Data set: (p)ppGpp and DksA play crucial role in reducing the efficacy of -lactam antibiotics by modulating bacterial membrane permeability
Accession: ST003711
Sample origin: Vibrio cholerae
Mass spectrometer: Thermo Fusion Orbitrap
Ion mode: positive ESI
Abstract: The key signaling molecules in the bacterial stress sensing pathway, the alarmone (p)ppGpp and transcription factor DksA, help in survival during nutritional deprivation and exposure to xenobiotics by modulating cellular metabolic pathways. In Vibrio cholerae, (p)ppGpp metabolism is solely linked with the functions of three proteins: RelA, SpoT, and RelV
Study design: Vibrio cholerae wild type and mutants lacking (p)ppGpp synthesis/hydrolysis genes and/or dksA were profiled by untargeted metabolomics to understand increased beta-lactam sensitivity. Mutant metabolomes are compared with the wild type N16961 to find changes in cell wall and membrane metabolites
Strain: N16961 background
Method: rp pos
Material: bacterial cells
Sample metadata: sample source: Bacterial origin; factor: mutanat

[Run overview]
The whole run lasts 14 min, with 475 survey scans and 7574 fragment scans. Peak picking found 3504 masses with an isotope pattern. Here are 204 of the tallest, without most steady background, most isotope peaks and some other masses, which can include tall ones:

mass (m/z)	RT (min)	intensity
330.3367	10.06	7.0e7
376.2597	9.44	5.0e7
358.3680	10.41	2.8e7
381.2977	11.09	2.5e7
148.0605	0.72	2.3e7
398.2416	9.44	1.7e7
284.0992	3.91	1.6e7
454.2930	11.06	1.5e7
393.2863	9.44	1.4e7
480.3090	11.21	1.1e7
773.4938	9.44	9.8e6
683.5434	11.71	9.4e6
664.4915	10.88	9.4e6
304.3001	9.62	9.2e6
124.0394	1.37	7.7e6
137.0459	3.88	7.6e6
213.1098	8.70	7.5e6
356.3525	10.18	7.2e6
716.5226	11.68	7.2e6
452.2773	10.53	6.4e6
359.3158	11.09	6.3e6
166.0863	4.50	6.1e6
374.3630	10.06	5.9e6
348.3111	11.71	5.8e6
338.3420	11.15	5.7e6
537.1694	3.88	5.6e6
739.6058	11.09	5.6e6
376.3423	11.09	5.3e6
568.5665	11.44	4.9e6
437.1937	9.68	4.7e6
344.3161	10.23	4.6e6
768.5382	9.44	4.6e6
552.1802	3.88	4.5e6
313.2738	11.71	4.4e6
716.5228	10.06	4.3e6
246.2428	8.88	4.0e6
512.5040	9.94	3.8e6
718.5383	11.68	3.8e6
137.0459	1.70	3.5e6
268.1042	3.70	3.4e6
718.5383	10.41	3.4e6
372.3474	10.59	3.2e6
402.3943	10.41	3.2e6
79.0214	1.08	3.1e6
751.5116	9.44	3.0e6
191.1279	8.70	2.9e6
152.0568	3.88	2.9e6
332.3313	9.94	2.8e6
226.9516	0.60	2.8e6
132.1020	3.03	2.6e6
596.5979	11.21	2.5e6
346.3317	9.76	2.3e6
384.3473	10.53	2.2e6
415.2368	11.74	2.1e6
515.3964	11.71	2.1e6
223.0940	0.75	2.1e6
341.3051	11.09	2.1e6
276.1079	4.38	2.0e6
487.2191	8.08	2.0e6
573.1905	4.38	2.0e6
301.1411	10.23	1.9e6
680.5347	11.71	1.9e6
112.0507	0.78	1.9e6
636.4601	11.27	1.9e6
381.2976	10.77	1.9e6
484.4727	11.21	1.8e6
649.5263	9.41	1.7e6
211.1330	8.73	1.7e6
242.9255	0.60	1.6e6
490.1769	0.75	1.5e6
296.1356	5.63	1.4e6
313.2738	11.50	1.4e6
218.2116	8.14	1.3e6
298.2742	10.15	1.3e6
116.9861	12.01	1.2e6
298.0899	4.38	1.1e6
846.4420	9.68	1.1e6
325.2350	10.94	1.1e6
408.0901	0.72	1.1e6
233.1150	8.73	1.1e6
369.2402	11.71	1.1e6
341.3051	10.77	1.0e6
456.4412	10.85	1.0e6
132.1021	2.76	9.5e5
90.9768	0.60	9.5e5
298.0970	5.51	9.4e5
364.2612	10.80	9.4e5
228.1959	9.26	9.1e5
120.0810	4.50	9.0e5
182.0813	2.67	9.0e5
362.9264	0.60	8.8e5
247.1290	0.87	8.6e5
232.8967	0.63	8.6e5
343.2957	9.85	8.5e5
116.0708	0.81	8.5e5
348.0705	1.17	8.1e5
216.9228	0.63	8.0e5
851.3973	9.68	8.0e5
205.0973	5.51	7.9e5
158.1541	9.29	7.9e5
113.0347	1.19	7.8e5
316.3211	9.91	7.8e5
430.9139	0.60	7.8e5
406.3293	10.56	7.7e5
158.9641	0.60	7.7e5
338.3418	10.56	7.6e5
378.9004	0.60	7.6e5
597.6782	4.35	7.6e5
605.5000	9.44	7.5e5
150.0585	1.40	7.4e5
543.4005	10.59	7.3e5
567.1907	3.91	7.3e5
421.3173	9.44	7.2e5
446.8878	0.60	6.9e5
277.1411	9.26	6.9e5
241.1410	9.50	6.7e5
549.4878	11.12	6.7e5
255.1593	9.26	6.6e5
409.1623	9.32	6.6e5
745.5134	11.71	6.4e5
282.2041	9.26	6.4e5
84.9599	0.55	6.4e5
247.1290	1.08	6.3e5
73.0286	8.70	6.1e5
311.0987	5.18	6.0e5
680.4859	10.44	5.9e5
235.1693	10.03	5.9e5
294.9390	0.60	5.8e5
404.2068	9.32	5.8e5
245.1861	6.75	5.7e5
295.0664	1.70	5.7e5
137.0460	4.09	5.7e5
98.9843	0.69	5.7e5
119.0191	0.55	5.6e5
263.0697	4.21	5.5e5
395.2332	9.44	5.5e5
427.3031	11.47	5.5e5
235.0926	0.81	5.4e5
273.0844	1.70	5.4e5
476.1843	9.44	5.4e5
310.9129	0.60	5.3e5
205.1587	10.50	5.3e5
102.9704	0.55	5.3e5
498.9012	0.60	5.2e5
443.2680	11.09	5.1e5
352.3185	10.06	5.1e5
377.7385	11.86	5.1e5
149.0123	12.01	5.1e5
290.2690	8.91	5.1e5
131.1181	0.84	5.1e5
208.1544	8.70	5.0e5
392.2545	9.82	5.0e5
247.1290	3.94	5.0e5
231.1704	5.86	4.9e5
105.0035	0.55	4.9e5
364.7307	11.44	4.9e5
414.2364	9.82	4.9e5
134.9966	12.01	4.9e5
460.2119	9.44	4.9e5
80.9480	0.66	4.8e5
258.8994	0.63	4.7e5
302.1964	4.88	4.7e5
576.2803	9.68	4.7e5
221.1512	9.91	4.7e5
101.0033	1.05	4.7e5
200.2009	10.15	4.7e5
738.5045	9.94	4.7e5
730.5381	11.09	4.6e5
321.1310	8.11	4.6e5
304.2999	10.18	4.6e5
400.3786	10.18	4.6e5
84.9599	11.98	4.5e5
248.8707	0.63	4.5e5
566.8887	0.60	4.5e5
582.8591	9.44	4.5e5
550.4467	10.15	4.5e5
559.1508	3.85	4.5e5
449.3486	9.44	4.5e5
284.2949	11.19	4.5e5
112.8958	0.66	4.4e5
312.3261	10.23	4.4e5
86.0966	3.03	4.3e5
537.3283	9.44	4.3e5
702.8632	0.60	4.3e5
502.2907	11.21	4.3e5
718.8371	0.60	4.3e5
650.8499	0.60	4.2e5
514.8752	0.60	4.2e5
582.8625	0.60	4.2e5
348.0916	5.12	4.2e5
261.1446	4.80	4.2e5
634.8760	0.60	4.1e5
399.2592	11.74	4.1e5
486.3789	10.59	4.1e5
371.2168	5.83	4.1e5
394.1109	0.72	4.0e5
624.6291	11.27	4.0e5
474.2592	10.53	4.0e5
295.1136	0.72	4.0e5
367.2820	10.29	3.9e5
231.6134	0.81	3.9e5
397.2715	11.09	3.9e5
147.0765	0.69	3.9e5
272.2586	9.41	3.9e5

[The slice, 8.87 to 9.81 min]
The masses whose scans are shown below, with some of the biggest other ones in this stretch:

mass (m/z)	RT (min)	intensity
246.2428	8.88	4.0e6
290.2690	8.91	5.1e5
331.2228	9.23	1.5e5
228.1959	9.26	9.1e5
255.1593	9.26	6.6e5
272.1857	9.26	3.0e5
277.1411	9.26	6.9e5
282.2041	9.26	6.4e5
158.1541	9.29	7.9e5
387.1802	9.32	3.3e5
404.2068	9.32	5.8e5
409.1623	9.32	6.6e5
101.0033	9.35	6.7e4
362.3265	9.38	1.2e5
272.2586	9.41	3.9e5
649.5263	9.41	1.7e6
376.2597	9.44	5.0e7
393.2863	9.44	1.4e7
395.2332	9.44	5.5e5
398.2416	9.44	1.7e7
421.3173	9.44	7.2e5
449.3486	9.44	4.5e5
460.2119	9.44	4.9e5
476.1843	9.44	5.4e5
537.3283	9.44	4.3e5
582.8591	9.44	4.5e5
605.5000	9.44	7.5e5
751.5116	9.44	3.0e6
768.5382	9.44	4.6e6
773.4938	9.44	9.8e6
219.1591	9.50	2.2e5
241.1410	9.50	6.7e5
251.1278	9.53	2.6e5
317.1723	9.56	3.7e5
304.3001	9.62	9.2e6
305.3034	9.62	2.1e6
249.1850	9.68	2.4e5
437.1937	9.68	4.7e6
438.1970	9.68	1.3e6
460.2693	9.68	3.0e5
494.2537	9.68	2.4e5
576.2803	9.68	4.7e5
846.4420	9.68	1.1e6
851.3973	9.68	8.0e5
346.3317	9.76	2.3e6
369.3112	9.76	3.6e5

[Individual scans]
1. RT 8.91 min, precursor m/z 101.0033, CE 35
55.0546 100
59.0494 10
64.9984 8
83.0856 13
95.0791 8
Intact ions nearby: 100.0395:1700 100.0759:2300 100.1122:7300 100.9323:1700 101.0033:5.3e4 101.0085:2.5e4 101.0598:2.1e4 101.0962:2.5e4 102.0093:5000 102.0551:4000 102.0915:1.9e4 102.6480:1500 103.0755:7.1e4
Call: Ion formula probably C2H6NaOS+. This ion alone may not settle the call. Much of the strong signal is not assigned to this ion. The spectrum may be mixed.

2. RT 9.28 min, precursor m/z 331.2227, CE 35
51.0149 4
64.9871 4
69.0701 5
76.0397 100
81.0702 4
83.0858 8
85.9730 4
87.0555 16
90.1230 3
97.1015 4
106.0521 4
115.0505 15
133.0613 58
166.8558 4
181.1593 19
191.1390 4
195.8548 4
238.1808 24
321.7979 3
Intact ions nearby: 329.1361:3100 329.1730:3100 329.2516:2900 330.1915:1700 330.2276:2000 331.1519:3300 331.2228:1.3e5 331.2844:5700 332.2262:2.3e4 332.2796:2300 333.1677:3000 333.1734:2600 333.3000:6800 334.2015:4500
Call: C16H31N2O5+; most likely C16H30N2O5 as [M+H]+. No structure assigned. (p = 0.96). Likely class: Carboxylic acids and derivatives.
Candidates for C16H30N2O5 [M+H]+, with the chance of each: CCCCCCCCCC(O)CC(=O)NCC(=O)NCC(=O)O (in silico), p=0.20 | none of these, p=0.80
Annotated peaks: 238.1808 C14H24NO2+ (C2H7NO3 lost) | 181.1593 C12H21O+ (C4H10N2O4 lost) | 133.0613 C4H9N2O3+ (C12H22O2 lost) | 115.0505 C4H7N2O2+ | 87.0555 C3H7N2O+ | 83.0858 C6H11+ | 81.0702 C6H9+ | 76.0397 C2H6NO2+ | 69.0701 C5H9+

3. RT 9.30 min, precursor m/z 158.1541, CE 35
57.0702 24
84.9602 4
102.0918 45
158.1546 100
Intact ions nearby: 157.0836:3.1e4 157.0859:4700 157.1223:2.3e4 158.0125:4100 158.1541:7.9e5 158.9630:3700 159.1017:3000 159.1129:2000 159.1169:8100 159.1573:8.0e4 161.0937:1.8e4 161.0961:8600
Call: C9H20NO+; most likely C9H19NO as [M+H]+. No structure assigned. (p = 0.97).
Annotated peaks: 158.1546 C9H20NO+ (precursor) | 102.0918 C5H12NO+ (C4H8 lost) | 57.0702 C4H9+ (C5H11NO lost)

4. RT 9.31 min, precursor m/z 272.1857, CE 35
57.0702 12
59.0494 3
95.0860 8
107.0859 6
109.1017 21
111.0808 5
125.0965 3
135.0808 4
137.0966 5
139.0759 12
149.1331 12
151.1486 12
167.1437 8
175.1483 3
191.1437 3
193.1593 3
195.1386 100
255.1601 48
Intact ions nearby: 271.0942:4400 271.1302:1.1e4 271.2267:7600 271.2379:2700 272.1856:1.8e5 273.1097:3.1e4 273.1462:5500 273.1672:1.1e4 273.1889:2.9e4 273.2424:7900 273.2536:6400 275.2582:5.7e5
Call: The ion is C14H26NO4+. (p = 1.00).
Annotated peaks: 255.1601 C14H23O4+ (NH3 lost) | 195.1386 C12H19O2+ (C2H7NO2 lost) | 167.1437 C11H19O+ (C3H7NO3 lost) | 151.1486 C11H19+ (C3H7NO4 lost) | 149.1331 C11H17+ (C3H9NO4 lost) | 139.0759 C8H11O2+ (C6H15NO2 lost) | 137.0966 C9H13O+ (C5H13NO3 lost) | 135.0808 C9H11O+ | 111.0808 C7H11O+ (C7H15NO3 lost) | 109.1017 C8H13+ (C6H13NO4 lost) | 107.0859 C8H11+ (C6H15NO4 lost) | 95.0860 C7H11+ (C7H15NO4 lost) | 57.0702 C4H9+

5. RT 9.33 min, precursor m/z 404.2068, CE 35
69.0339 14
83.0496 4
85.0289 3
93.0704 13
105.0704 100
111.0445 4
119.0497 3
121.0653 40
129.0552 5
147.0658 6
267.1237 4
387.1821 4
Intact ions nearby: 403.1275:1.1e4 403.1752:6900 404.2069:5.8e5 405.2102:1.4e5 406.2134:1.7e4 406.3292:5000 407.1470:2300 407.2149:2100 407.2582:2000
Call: C22H30NO6+; most likely C22H26O6 as [M+NH4]+. No structure assigned. (p = 0.98).
Candidates for C22H26O6 [M+NH4]+, with the chance of each: Cc1ccc(C2OC3COC(c4ccc(C)cc4)OC3C(C(O)CO)O2)cc1, p=0.47 | Cc1ccc(C2OCC(C(O)C(O)C3COC(c4ccc(C)cc4)O3)O2)cc1, p=0.09 | Cc1ccccc1C1OC2COC(c3ccccc3C)OC2C(C(O)CO)O1, p=0.04 | Cc1ccc(C2OCC(C3OC(c4ccc(C)cc4)OC3C(O)CO)O2)cc1, p=0.03 | none of these, p=0.37
Annotated peaks: 147.0658 C6H11O4+ | 129.0552 C6H9O3+ | 121.0653 C8H9O+ | 105.0704 C8H9+ | 93.0704 C7H9+ | 83.0496 C5H7O+ | 69.0339 C4H5O+

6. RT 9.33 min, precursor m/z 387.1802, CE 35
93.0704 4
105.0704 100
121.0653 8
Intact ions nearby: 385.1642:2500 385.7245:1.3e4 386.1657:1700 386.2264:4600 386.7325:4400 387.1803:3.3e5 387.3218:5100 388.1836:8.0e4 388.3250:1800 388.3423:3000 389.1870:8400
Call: Appears at about the same time as scan 5, and together they fit one molecule, C22H26O6, as [M+NH4]+ there and [M+H]+ here. That would make the ion C22H27O6+.
Annotated peaks: 121.0653 C8H9O+ | 105.0704 C8H9+ | 93.0704 C7H9+

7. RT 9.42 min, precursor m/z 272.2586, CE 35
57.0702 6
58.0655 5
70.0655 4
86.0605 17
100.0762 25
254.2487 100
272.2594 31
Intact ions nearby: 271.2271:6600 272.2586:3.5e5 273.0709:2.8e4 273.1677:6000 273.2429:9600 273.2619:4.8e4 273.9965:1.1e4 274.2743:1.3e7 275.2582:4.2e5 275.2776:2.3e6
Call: C16H34NO2+; most likely C16H33NO2 as [M+H]+. No structure assigned. (p = 0.80).
Candidates for C16H33NO2 [M+H]+, with the chance of each: CCCCCCCCCCCCN1CCOC(O)C1 (in silico), p=0.11 | none of these, p=0.89
Annotated peaks: 272.2594 C16H34NO2+ (precursor) | 254.2487 C16H32NO+ (H2O lost) | 100.0762 C5H10NO+ (C11H24O lost) | 86.0605 C4H8NO+ (C12H26O lost) | 70.0655 C4H8N+ | 58.0655 C3H8N+ | 57.0702 C4H9+

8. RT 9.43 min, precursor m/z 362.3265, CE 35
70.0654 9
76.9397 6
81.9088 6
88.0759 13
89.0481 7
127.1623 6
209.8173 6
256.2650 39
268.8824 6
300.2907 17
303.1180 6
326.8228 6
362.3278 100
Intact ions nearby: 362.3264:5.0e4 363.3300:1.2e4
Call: Ion formula probably C20H44NO4+. (p = 0.75).
Annotated peaks: 362.3278 C20H44NO4+ (precursor) | 300.2907 C18H38NO2+ (C2H6O2 lost) | 256.2650 C16H34NO+ (C4H10O3 lost) | 88.0759 C4H10NO+ | 70.0654 C4H8N+

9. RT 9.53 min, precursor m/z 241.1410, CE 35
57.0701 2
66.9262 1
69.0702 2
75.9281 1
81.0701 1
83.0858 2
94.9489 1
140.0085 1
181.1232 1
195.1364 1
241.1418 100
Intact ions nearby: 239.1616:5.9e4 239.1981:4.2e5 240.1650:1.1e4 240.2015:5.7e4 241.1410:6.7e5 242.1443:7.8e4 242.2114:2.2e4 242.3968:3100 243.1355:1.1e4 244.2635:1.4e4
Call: C11H22NaO4+; most likely C11H22O4 as [M+Na]+. No structure assigned. This ion alone may not settle the call. (p = 0.92).
Annotated peaks: 241.1418 C11H22NaO4+ (precursor) | 195.1364 C10H20NaO2+ (CH2O2 lost) | 181.1232 C11H17O2+ | 83.0858 C6H11+ (C5H11NaO4 lost) | 81.0701 C6H9+ | 69.0702 C5H9+ (C6H13NaO4 lost) | 57.0701 C4H9+ (C7H13NaO4 lost)

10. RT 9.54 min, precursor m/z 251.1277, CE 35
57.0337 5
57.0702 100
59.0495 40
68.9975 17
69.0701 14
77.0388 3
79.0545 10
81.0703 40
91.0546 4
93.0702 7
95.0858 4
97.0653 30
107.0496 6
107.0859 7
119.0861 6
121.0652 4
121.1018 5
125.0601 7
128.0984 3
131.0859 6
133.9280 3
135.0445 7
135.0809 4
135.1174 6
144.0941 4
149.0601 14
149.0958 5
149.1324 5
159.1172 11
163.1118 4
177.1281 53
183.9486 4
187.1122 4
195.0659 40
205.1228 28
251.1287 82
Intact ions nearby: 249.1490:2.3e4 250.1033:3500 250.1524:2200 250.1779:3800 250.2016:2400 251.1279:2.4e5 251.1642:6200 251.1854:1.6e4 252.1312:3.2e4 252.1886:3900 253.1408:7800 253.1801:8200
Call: C14H19O4+; most likely C14H18O4 as [M+H]+. No structure assigned. (p = 0.96).
Candidates for C14H18O4 [M+H]+, with the chance of each: 3,6-ditert-butylfuro[3,2-b]furan-2,5-dione, CC(C)(C)C1=C2OC(=O)C(C(C)(C)C)=C2OC1=O, p=0.10 | 1,4-ditert-butylfuro[3,4-c]furan-3,6-dione, CC(C)(C)C1=C2C(=O)OC(C(C)(C)C)=C2C(=O)O1, p=0.07 | C=CC1(C)COC(=O)C12OC(C(C)CC)=CC2=O, p=0.06 | none of these, p=0.77
Annotated peaks: 251.1287 C14H19O4+ (precursor) | 205.1228 C13H17O2+ (CH2O2 lost) | 195.0659 C10H11O4+ (C4H8 lost) | 177.1281 C12H17O+ (C2H2O3 lost) | 163.1118 C11H15O+ (C3H4O3 lost) | 159.1172 C12H15+ (C2H4O4 lost) | 149.1324 C11H17+ (C3H2O4 lost) | 149.0958 C10H13O+ (C4H6O3 lost) | 149.0601 C9H9O2+ (C5H10O2 lost) | 135.1174 C10H15+ (C4H4O4 lost) | 135.0445 C8H7O2+ (C6H12O2 lost) | 131.0859 C10H11+ (C4H8O4 lost) | 125.0601 C7H9O2+ (C7H10O2 lost) | 121.1018 C9H13+ (C5H6O4 lost) | 119.0861 C9H11+ (C5H8O4 lost) | 107.0859 C8H11+ (C6H8O4 lost) | 107.0496 C7H7O+ (C7H12O3 lost) | 97.0653 C6H9O+ (C8H10O3 lost) | 93.0702 C7H9+ (C7H10O4 lost) | 81.0703 C6H9+ (C8H10O4 lost) | 79.0545 C6H7+ (C8H12O4 lost) | 69.0701 C5H9+ (C9H10O4 lost) | 68.9975 C3HO2+ (C11H18O2 lost) | 59.0495 C3H7O+ (C11H12O3 lost) | 57.0702 C4H9+ (C10H10O4 lost) | 57.0337 C3H5O+ (C11H14O3 lost)

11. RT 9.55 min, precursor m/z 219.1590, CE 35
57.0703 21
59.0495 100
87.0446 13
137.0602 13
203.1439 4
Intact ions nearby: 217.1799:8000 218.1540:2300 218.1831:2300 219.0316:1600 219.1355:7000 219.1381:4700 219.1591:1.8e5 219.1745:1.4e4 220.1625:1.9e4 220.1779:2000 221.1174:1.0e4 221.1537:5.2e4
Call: Appears at about the same time as scan 9, and together they fit one molecule, C11H22O4, as [M+Na]+ there and [M+H]+ here. The ion is then C11H23O4+.
Annotated peaks: 87.0446 C4H7O2+ (C7H16O2 lost) | 59.0495 C3H7O+ (C8H16O3 lost) | 57.0703 C4H9+ (C7H14O4 lost)

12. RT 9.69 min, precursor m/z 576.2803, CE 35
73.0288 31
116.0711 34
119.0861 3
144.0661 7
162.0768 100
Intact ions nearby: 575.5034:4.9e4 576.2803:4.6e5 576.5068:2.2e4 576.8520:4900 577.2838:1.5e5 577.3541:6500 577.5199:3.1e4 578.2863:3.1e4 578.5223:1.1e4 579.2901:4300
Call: Precursor ion composition C30H42NO10+; no structure assigned.
Annotated peaks: 162.0768 C6H12NO4+ | 73.0288 C3H5O2+

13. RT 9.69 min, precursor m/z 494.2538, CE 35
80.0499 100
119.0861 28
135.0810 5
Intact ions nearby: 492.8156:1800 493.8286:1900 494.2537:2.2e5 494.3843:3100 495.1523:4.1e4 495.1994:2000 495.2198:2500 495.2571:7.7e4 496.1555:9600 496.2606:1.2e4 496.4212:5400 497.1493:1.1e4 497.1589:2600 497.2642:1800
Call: Ranked ion formulas (unconfirmed): C29H36NO6+ 0.86. Assuming C29H36NO6+: fragment formulas: 135.0810 C9H11O+, 119.0861 C9H11+, 80.0499 C5H6N+. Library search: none.

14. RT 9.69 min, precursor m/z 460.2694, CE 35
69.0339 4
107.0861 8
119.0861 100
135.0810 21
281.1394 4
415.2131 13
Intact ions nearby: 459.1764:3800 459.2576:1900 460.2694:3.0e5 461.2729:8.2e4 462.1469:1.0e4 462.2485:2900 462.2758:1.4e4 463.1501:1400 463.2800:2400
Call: Precursor ion composition C26H38NO6+; no structure assigned.
Annotated peaks: 415.2131 C24H31O6+ (C2H7N lost) | 135.0810 C9H11O+ | 119.0861 C9H11+ | 107.0861 C8H11+ | 69.0339 C4H5O+

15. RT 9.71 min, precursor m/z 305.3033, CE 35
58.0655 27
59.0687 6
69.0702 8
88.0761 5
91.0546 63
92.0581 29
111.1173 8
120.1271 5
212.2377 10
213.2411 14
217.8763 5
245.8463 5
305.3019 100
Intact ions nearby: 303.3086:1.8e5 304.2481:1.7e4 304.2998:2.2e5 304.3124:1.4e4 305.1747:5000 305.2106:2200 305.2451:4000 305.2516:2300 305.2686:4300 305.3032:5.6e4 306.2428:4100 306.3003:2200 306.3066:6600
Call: The ion is C21H38N+. What was isolated is the M+1 isotope of that ion. (p = 0.96)

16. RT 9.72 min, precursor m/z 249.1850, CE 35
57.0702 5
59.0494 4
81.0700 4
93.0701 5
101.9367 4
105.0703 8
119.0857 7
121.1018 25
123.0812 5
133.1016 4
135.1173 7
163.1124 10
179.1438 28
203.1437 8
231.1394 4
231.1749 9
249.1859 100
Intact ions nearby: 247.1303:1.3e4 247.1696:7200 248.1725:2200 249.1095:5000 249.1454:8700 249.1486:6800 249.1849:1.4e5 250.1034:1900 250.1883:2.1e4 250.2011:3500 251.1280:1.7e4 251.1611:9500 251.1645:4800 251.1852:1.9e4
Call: The ion is C16H25O2+. (p = 0.99).
Annotated peaks: 249.1859 C16H25O2+ (precursor) | 231.1749 C16H23O+ (H2O lost) | 203.1437 C14H19O+ (C2H6O lost) | 179.1438 C12H19O+ (C4H6O lost) | 163.1124 C11H15O+ (C5H10O lost) | 135.1173 C10H15+ (C6H10O2 lost) | 133.1016 C10H13+ (C6H12O2 lost) | 123.0812 C8H11O+ (C8H14O lost) | 121.1018 C9H13+ (C7H12O2 lost) | 119.0857 C9H11+ (C7H14O2 lost) | 105.0703 C8H9+ (C8H16O2 lost) | 93.0701 C7H9+ (C9H16O2 lost) | 81.0700 C6H9+ (C10H16O2 lost) | 59.0494 C3H7O+ (C13H18O lost) | 57.0702 C4H9+ (C12H16O2 lost)

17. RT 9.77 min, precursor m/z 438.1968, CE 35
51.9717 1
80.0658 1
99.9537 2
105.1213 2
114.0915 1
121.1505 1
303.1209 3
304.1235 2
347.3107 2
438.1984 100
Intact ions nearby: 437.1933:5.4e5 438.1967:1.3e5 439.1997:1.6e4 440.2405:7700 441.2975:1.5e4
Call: Ion formula probably C24H30NaO6+. What was isolated is the M+1 isotope of that ion.

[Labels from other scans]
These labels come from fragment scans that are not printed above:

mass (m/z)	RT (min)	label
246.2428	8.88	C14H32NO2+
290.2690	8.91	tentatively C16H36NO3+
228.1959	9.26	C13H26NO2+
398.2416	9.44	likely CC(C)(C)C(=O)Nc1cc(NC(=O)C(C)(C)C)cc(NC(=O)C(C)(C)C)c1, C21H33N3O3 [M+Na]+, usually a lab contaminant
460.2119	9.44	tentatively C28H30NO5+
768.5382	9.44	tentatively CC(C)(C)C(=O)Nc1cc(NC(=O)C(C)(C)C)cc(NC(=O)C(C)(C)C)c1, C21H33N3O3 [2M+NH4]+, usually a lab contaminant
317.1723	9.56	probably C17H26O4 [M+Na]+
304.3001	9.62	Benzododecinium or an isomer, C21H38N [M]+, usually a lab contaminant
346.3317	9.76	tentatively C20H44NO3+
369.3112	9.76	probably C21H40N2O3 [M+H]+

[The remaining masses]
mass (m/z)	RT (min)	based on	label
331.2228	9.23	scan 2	probably C16H30N2O5 [M+H]+
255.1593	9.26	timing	probably [M+H]+ of the molecule that gives 272.1857 (C14H22O4)
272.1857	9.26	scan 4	C14H26NO4+, which with 255.1593 and 277.1411 fits [M+NH4]+ of C14H22O4
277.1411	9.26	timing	probably [M+Na]+ of the molecule that gives 272.1857 (C14H22O4)
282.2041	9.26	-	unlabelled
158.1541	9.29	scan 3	probably C9H19NO [M+H]+
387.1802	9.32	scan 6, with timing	probably [M+H]+ of the molecule that gives 404.2068 (C22H26O6)
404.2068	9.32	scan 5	probably C22H26O6 [M+NH4]+
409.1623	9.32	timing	probably [M+Na]+ of the molecule that gives 404.2068 (C22H26O6)
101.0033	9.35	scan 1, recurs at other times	tentatively C2H6NaOS+ (the spectrum may be mixed) (perhaps background, or a peak's tail)
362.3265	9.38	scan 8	tentatively C20H44NO4+
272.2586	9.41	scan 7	probably C16H33NO2 [M+H]+
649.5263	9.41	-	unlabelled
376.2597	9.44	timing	probably [M+H]+ of the molecule that gives 398.2416 (C21H33N3O3), usually a lab contaminant
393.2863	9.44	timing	probably [M+NH4]+ of the molecule that gives 398.2416 (C21H33N3O3), usually a lab contaminant
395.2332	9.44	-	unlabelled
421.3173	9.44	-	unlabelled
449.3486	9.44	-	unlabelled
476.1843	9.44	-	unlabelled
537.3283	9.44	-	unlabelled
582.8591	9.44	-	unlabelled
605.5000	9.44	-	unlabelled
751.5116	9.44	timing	probably [2M+H]+ of the molecule that gives 398.2416 (C21H33N3O3), usually a lab contaminant
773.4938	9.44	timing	probably [2M+Na]+ of the molecule that gives 398.2416 (C21H33N3O3), usually a lab contaminant
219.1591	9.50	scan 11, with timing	probably [M+H]+ of the molecule that gives 241.1410 (C11H22O4)
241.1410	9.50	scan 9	probably C11H22O4 [M+Na]+
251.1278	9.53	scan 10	probably C14H18O4 [M+H]+
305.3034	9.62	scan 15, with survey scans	probably an isotope peak of 304.3001
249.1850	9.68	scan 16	C16H25O2+
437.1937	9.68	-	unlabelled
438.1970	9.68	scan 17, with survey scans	probably an isotope peak of 437.1937
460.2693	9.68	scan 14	C26H38NO6+
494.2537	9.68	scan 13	unlabelled
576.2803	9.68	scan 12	C30H42NO10+
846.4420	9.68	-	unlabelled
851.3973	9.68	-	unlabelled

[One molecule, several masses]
- At 9.26 min, 3 masses probably come from one molecule, C14H22O4: 272.1857 [M+NH4]+, 255.1593 [M+H]+ and 277.1411 [M+Na]+.
- At 9.32 min, 3 masses probably come from one molecule, C22H26O6: 404.2068 [M+NH4]+, 387.1802 [M+H]+ and 409.1623 [M+Na]+.
- At 9.44 min, 5 masses probably come from one molecule, likely CC(C)(C)C(=O)Nc1cc(NC(=O)C(C)(C)C)cc(NC(=O)C(C)(C)C)c1 (C21H33N3O3), usually a lab contaminant: 398.2416 [M+Na]+, 376.2597 [M+H]+, 393.2863 [M+NH4]+, 751.5116 [2M+H]+ and 773.4938 [2M+Na]+.
- At 9.50 min, 2 masses probably come from one molecule, C11H22O4: 241.1410 [M+Na]+ and 219.1591 [M+H]+.